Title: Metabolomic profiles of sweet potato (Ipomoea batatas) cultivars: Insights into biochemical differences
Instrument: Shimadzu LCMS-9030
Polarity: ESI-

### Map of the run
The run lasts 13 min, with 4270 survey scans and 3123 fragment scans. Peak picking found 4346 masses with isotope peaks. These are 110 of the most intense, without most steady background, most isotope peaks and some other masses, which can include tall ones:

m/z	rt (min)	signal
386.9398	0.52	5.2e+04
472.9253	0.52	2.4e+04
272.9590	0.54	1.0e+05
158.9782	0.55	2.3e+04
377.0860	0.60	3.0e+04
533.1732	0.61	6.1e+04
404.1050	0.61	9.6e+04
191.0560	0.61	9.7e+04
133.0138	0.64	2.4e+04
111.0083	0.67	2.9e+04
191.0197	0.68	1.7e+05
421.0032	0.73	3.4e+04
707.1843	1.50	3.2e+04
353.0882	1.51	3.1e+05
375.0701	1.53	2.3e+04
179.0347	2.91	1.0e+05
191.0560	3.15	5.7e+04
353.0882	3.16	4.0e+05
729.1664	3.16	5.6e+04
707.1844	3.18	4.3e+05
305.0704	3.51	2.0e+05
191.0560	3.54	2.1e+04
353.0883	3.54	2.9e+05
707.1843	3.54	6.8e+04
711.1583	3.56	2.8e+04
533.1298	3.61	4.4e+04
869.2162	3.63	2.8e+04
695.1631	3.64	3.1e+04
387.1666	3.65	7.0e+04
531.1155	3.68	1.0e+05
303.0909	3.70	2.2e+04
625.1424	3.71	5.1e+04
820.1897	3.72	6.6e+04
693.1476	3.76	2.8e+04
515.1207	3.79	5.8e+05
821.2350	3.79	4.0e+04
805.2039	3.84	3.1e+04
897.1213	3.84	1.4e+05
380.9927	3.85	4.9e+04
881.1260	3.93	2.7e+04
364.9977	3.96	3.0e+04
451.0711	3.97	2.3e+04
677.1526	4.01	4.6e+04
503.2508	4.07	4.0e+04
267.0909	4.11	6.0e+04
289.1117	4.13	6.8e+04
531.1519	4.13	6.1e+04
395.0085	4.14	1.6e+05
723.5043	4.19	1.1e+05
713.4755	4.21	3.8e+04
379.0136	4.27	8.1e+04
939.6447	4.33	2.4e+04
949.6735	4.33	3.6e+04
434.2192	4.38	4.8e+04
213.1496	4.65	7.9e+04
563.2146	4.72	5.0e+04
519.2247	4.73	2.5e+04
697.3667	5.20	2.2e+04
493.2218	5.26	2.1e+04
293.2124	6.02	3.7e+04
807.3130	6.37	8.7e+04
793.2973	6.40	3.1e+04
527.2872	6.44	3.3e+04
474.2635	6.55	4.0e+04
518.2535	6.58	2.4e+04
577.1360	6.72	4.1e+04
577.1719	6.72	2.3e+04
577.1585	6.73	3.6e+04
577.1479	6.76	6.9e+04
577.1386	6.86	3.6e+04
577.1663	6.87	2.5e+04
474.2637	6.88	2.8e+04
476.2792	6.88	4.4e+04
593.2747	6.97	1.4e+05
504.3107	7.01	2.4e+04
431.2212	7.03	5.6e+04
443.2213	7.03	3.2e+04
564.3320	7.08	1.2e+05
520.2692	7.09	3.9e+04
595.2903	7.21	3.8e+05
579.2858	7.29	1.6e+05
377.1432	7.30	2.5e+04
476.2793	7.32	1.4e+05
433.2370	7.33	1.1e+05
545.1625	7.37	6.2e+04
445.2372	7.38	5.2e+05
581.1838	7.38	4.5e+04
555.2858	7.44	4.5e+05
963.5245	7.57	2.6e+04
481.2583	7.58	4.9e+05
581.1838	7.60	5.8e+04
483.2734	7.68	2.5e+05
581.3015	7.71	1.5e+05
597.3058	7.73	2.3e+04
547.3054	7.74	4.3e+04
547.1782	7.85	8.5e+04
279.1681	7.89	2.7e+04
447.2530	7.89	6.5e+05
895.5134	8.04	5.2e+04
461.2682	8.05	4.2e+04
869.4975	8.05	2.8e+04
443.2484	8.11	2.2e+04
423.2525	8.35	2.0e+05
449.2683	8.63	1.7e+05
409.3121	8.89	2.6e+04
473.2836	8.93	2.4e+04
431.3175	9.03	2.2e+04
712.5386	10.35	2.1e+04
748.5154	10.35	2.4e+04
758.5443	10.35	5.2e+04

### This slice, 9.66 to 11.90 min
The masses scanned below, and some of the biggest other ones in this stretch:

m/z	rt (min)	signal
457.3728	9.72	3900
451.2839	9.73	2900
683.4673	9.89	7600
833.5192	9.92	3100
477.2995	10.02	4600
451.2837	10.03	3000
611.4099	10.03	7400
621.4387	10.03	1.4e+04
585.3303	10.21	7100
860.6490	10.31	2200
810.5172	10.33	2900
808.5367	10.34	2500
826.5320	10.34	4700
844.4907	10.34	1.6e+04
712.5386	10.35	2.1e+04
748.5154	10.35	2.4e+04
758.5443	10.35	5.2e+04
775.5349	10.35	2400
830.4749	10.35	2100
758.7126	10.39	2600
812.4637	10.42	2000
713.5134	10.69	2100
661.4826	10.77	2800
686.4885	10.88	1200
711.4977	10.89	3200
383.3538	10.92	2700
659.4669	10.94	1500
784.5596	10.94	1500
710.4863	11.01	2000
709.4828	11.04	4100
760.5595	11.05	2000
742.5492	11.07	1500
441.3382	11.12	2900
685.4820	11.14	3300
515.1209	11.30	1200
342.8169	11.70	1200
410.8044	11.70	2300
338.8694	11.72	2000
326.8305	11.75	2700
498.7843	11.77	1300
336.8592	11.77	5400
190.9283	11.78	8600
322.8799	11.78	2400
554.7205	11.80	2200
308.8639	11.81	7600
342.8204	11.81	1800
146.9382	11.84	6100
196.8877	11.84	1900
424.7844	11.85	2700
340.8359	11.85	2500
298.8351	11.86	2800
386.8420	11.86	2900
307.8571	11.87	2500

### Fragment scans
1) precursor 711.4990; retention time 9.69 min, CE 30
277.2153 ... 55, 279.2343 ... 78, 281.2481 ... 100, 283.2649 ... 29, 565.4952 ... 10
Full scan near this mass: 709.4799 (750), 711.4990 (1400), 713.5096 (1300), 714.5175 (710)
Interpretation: C40H72O8P-; most likely C40H73O8P as [M-H]-. No structure assigned.

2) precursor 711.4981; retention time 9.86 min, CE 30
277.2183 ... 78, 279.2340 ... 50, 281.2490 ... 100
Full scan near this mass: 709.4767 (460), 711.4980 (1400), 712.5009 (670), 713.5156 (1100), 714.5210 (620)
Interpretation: C40H72O8P-; most likely C40H73O8P as [M-H]-. No structure assigned. Estimated probability 0.96. Class: Glycerophospholipids.
Peak assignments:
- 277.2183: C18H29O2-
- 281.2490: C18H33O2-

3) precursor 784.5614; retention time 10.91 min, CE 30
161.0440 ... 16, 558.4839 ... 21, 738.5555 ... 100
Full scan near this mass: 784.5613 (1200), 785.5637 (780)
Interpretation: Ion formula probably C43H78NO11-. A better scan would help confirm this.

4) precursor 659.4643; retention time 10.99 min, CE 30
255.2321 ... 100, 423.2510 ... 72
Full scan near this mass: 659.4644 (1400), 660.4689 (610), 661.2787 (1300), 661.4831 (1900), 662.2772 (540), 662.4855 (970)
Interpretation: Tentatively CCCCCCC=CCCCCCCCC(=O)OC(COC(=O)CCCCCCCCCCCCCCC)COP(=O)(O)OC or a related isomer (C36H69O8P, [M-H]-). Estimated probability 0.54. Class: Glycerophospholipids.
Peak assignments:
- 255.2321: C16H31O2-
- 423.2510: C20H40O7P-

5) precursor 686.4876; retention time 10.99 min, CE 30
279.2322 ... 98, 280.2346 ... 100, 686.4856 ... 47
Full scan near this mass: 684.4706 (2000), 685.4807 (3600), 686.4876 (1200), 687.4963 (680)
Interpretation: The ion is C38H70O8P-. What was isolated is the M+1 isotope of that ion.

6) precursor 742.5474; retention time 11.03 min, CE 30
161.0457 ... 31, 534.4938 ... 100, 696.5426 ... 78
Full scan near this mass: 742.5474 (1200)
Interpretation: The ion is C41H76NO10-. Estimated probability 0.98. Class: Sphingolipids.
Peak assignments:
- 161.0457: C6H9O5-
- 696.5426: C40H74NO8- (CH2O2 lost)

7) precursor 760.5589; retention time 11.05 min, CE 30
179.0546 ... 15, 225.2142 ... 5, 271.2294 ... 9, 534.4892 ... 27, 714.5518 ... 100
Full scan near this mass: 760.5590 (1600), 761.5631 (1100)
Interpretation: The ion is C41H78NO11-. Estimated probability 0.98. Class: Sphingolipids. A better scan would help confirm this.
Peak assignments:
- 534.4892: C34H64NO3-
- 714.5518: C40H76NO9- (CH2O2 lost)

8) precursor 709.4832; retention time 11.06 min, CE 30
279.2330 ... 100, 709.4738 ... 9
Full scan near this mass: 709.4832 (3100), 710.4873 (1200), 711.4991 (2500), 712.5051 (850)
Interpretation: [M-H]- of C40H71O8P; probably CCCCCC=CCC=CCCCCCCCC(=O)OCC(COP(=O)(O)OC)OC(=O)CCCCCCCC=CCC=CCCCCC or a near isomer. Estimated probability 0.76. Class: Glycerophospholipids. A better scan would help confirm this.
Peak assignments:
- 279.2330: C18H31O2-
- 709.4738: C40H70O8P- (precursor)

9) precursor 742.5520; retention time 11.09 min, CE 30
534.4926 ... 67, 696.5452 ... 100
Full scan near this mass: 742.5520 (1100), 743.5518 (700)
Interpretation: The ion is C41H76NO10-. A better scan would help confirm this.

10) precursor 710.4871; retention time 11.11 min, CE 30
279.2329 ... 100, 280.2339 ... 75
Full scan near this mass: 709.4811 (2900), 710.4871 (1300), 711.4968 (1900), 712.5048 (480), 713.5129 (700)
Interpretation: [M-H]- of C40H71O8P; probably CCCCCC=CCC=CCCCCCCCC(=O)OCC(COP(=O)(O)OC)OC(=O)CCCCCCCC=CCC=CCCCCC or a near isomer. Estimated probability 0.76. Class: Glycerophospholipids. What was isolated is the M+1 isotope of that ion.

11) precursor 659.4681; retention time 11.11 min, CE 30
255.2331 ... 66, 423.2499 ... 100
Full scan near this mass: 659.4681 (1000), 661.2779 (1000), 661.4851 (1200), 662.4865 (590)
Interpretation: Tentatively CCCCCCC=CCCCCCCCC(=O)OC(COC(=O)CCCCCCCCCCCCCCC)COP(=O)(O)OC or a related isomer (C36H69O8P, [M-H]-). Estimated probability 0.54. Class: Glycerophospholipids.
Peak assignments:
- 255.2331: C16H31O2-
- 423.2499: C20H40O7P-

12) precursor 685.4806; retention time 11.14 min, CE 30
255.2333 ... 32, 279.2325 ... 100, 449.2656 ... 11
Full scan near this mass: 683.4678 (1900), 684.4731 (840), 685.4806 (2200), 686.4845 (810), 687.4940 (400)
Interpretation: [M-H]- of C38H71O8P; probably CCCCCC=CCC=CCCCCCCCC(=O)OC(COC(=O)CCCCCCCCCCCCCCC)COP(=O)(O)OC or a near isomer. Estimated probability 0.81. Class: Glycerophospholipids.
Peak assignments:
- 255.2333: C16H31O2-
- 279.2325: C18H31O2-
- 449.2656: C22H42O7P-
Possible structures for C38H71O8P [M-H]- (probability):
- CCCCCC=CCC=CCCCCCCCC(=O)OC(COC(=O)CCCCCCCCCCCCCCC)COP(=O)(O)OC, p=40%
- something else, p=60%

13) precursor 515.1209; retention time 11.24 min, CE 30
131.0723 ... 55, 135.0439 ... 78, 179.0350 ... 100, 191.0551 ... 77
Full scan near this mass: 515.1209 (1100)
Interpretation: [M-H]- of C25H24O12; probably Isochlorogenic acid A, O=C(C=Cc1ccc(O)c(O)c1)OC1CC(O)(C(=O)O)CC(OC(=O)C=Cc2ccc(O)c(O)c2)C1O or a near isomer. A better scan would help confirm this. Estimated probability 0.84.
Peak assignments:
- 179.0350: C9H7O4-
- 191.0551: C7H11O6-
Possible structures for C25H24O12 [M-H]- (probability):
- Isochlorogenic acid A, O=C(C=Cc1ccc(O)c(O)c1)OC1CC(O)(C(=O)O)CC(OC(=O)C=Cc2ccc(O)c(O)c2)C1O, p=30%
- Cynarin, O=C(C=Cc1ccc(O)c(O)c1)OC1CC(OC(=O)C=Cc2ccc(O)c(O)c2)(C(=O)O)CC(O)C1O, p=16%
- 3,4-di-O-caffeoylquinic acid, O=C(C=Cc1ccc(O)c(O)c1)OC1CC(O)(C(=O)O)CC(O)C1OC(=O)C=Cc1ccc(O)c(O)c1, p=9%
- O=C(C=Cc1ccc(O)c(O)c1)OC1CC(OC(=O)C=Cc2ccc(O)c(O)c2)C(O)C(O)(C(=O)O)C1, p=6%
- 1,4-Dicaffeoylquinic acid, O=C(C=Cc1ccc(O)c(O)c1)OC1C(O)CC(OC(=O)C=Cc2ccc(O)c(O)c2)(C(=O)O)CC1O, p=5%
- something else, p=34%

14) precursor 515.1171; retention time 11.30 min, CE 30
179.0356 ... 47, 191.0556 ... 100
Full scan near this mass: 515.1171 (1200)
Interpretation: [M-H]- of C25H24O12: Isochlorogenic acid A, O=C(C=Cc1ccc(O)c(O)c1)OC1CC(O)(C(=O)O)CC(OC(=O)C=Cc2ccc(O)c(O)c2)C1O, or an isomer much like it. Estimated probability 0.94.
Peak assignments:
- 179.0356: C9H7O4-
- 191.0556: C7H11O6-
Possible structures for C25H24O12 [M-H]- (probability):
- Isochlorogenic acid A, O=C(C=Cc1ccc(O)c(O)c1)OC1CC(O)(C(=O)O)CC(OC(=O)C=Cc2ccc(O)c(O)c2)C1O, p=32%
- Cynarin, O=C(C=Cc1ccc(O)c(O)c1)OC1CC(OC(=O)C=Cc2ccc(O)c(O)c2)(C(=O)O)CC(O)C1O, p=25%
- 3,4-di-O-caffeoylquinic acid, O=C(C=Cc1ccc(O)c(O)c1)OC1CC(O)(C(=O)O)CC(O)C1OC(=O)C=Cc1ccc(O)c(O)c1, p=19%
- O=C(C=Cc1ccc(O)c(O)c1)OC1CC(OC(=O)C=Cc2ccc(O)c(O)c2)C(O)C(O)(C(=O)O)C1, p=5%
- 1,4-Dicaffeoylquinic acid, O=C(C=Cc1ccc(O)c(O)c1)OC1C(O)CC(OC(=O)C=Cc2ccc(O)c(O)c2)(C(=O)O)CC1O, p=5%
- something else, p=14%

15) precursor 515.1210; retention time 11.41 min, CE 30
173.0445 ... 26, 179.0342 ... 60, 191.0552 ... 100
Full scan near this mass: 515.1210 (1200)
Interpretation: [M-H]- of C25H24O12: Isochlorogenic acid A, O=C(C=Cc1ccc(O)c(O)c1)OC1CC(O)(C(=O)O)CC(OC(=O)C=Cc2ccc(O)c(O)c2)C1O, or an isomer much like it. Estimated probability 0.93.
Peak assignments:
- 173.0445: C7H9O5-
- 179.0342: C9H7O4-
- 191.0552: C7H11O6-
Possible structures for C25H24O12 [M-H]- (probability):
- Isochlorogenic acid A, O=C(C=Cc1ccc(O)c(O)c1)OC1CC(O)(C(=O)O)CC(OC(=O)C=Cc2ccc(O)c(O)c2)C1O, p=16%
- Cynarin, O=C(C=Cc1ccc(O)c(O)c1)OC1CC(OC(=O)C=Cc2ccc(O)c(O)c2)(C(=O)O)CC(O)C1O, p=16%
- 3,4-di-O-caffeoylquinic acid, O=C(C=Cc1ccc(O)c(O)c1)OC1CC(O)(C(=O)O)CC(O)C1OC(=O)C=Cc1ccc(O)c(O)c1, p=13%
- O=C(C=Cc1ccc(O)c(O)c1)OC1CC(OC(=O)C=Cc2ccc(O)c(O)c2)C(O)C(O)(C(=O)O)C1, p=6%
- 1,4-Dicaffeoylquinic acid, O=C(C=Cc1ccc(O)c(O)c1)OC1C(O)CC(OC(=O)C=Cc2ccc(O)c(O)c2)(C(=O)O)CC1O, p=5%
- something else, p=44%

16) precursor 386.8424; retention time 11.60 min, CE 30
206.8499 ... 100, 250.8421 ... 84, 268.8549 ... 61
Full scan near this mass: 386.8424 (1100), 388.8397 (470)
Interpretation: Reads as inorganic or metal-containing ion. Estimated probability 0.80.

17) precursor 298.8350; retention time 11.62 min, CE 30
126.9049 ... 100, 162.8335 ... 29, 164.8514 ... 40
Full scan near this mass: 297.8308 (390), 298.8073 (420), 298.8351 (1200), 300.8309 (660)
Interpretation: Reads as inorganic or metal-containing ion. Estimated probability 0.80.

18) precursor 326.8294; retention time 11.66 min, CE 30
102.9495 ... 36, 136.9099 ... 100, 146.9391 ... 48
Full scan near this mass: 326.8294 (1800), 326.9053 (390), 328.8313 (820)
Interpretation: Reads as inorganic or metal-containing ion. A better scan would help confirm this. Estimated probability 0.78.

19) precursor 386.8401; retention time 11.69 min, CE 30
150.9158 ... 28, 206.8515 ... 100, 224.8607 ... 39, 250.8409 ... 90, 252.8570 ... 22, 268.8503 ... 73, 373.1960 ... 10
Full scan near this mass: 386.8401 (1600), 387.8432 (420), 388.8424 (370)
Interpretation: Reads as inorganic or metal-containing ion. Estimated probability 0.80.

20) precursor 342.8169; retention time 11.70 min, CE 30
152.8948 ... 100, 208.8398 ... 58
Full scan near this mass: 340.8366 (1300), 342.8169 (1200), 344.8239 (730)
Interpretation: Reads as inorganic or metal-containing ion. A better scan would help confirm this. Estimated probability 0.78.

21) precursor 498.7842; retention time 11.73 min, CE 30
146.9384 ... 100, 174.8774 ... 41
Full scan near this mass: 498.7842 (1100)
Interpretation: Reads as inorganic or metal-containing ion. A better scan would help confirm this. Estimated probability 0.78.

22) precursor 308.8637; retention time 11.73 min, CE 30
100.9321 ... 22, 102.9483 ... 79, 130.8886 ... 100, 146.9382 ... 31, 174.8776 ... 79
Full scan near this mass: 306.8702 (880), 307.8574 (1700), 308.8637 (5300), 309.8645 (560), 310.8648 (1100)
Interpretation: Reads as inorganic or metal-containing ion. Estimated probability 0.80.

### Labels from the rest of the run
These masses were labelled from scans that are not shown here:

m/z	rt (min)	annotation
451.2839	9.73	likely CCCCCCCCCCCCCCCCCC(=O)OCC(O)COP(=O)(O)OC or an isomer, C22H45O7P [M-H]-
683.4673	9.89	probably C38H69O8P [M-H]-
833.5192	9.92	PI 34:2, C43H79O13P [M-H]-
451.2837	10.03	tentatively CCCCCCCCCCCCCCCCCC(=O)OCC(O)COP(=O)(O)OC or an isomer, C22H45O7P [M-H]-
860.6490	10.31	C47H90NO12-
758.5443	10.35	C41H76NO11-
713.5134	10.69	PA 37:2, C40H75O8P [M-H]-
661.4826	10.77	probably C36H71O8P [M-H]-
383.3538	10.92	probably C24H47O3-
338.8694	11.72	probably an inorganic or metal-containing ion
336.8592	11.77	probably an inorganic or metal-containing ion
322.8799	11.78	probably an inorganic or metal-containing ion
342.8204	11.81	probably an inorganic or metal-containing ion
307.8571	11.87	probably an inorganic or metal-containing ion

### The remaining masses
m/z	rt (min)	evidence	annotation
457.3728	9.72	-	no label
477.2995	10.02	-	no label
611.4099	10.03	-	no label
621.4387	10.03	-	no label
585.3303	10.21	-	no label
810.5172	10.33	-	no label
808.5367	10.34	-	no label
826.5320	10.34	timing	probably [M+HCOO+HCOONa]- of the molecule that gives 758.5443 (C40H75NO9)
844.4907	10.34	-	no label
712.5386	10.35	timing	probably [M-H]- of the molecule that gives 758.5443 (C40H75NO9)
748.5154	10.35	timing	probably [M+Cl]- of the molecule that gives 758.5443 (C40H75NO9)
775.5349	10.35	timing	probably [M+NO3]- of the molecule that gives 758.5443 (C40H75NO9)
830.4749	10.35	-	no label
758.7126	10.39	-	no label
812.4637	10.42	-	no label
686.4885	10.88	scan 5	perhaps an isotope peak of C38H70O8P-
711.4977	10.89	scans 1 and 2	probably C40H73O8P [M-H]-
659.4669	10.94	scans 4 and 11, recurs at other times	tentatively CCCCCCC=CCCCCCCCC(=O)OC(COC(=O)CCCCCCCCCCCCCCC)COP(=O)(O)OC or an isomer, C36H69O8P [M-H]- (perhaps background, or a peak's tail)
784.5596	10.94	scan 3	tentatively C43H78NO11-
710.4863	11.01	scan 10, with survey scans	probably an isotope peak of 709.4828
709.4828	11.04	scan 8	likely CCCCCC=CCC=CCCCCCCCC(=O)OCC(COP(=O)(O)OC)OC(=O)CCCCCCCC=CCC=CCCCCC or an isomer, C40H71O8P [M-H]-
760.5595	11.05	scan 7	probably C41H78NO11-
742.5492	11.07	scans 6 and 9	C41H76NO10-
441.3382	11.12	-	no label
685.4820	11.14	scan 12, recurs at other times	likely CCCCCC=CCC=CCCCCCCCC(=O)OC(COC(=O)CCCCCCCCCCCCCCC)COP(=O)(O)OC or an isomer, C38H71O8P [M-H]- (perhaps background, or a peak's tail)
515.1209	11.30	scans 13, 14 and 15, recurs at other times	likely Isochlorogenic acid A or an isomer, C25H24O12 [M-H]- (perhaps background, or a peak's tail)
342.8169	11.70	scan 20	probably an inorganic or metal-containing ion
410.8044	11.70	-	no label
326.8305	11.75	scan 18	probably an inorganic or metal-containing ion
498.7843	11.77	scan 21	probably an inorganic or metal-containing ion
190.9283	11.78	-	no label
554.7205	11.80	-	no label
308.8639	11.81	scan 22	probably an inorganic or metal-containing ion
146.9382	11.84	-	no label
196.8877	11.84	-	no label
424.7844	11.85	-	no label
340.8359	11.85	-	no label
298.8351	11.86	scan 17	probably an inorganic or metal-containing ion
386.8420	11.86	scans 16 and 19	probably an inorganic or metal-containing ion

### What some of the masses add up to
- At 10.35 min, 5 masses probably come from one molecule, C40H75NO9: 758.5443 [M+HCOO]-, 712.5386 [M-H]-, 748.5154 [M+Cl]-, 775.5349 [M+NO3]- and 826.5320 [M+HCOO+HCOONa]-.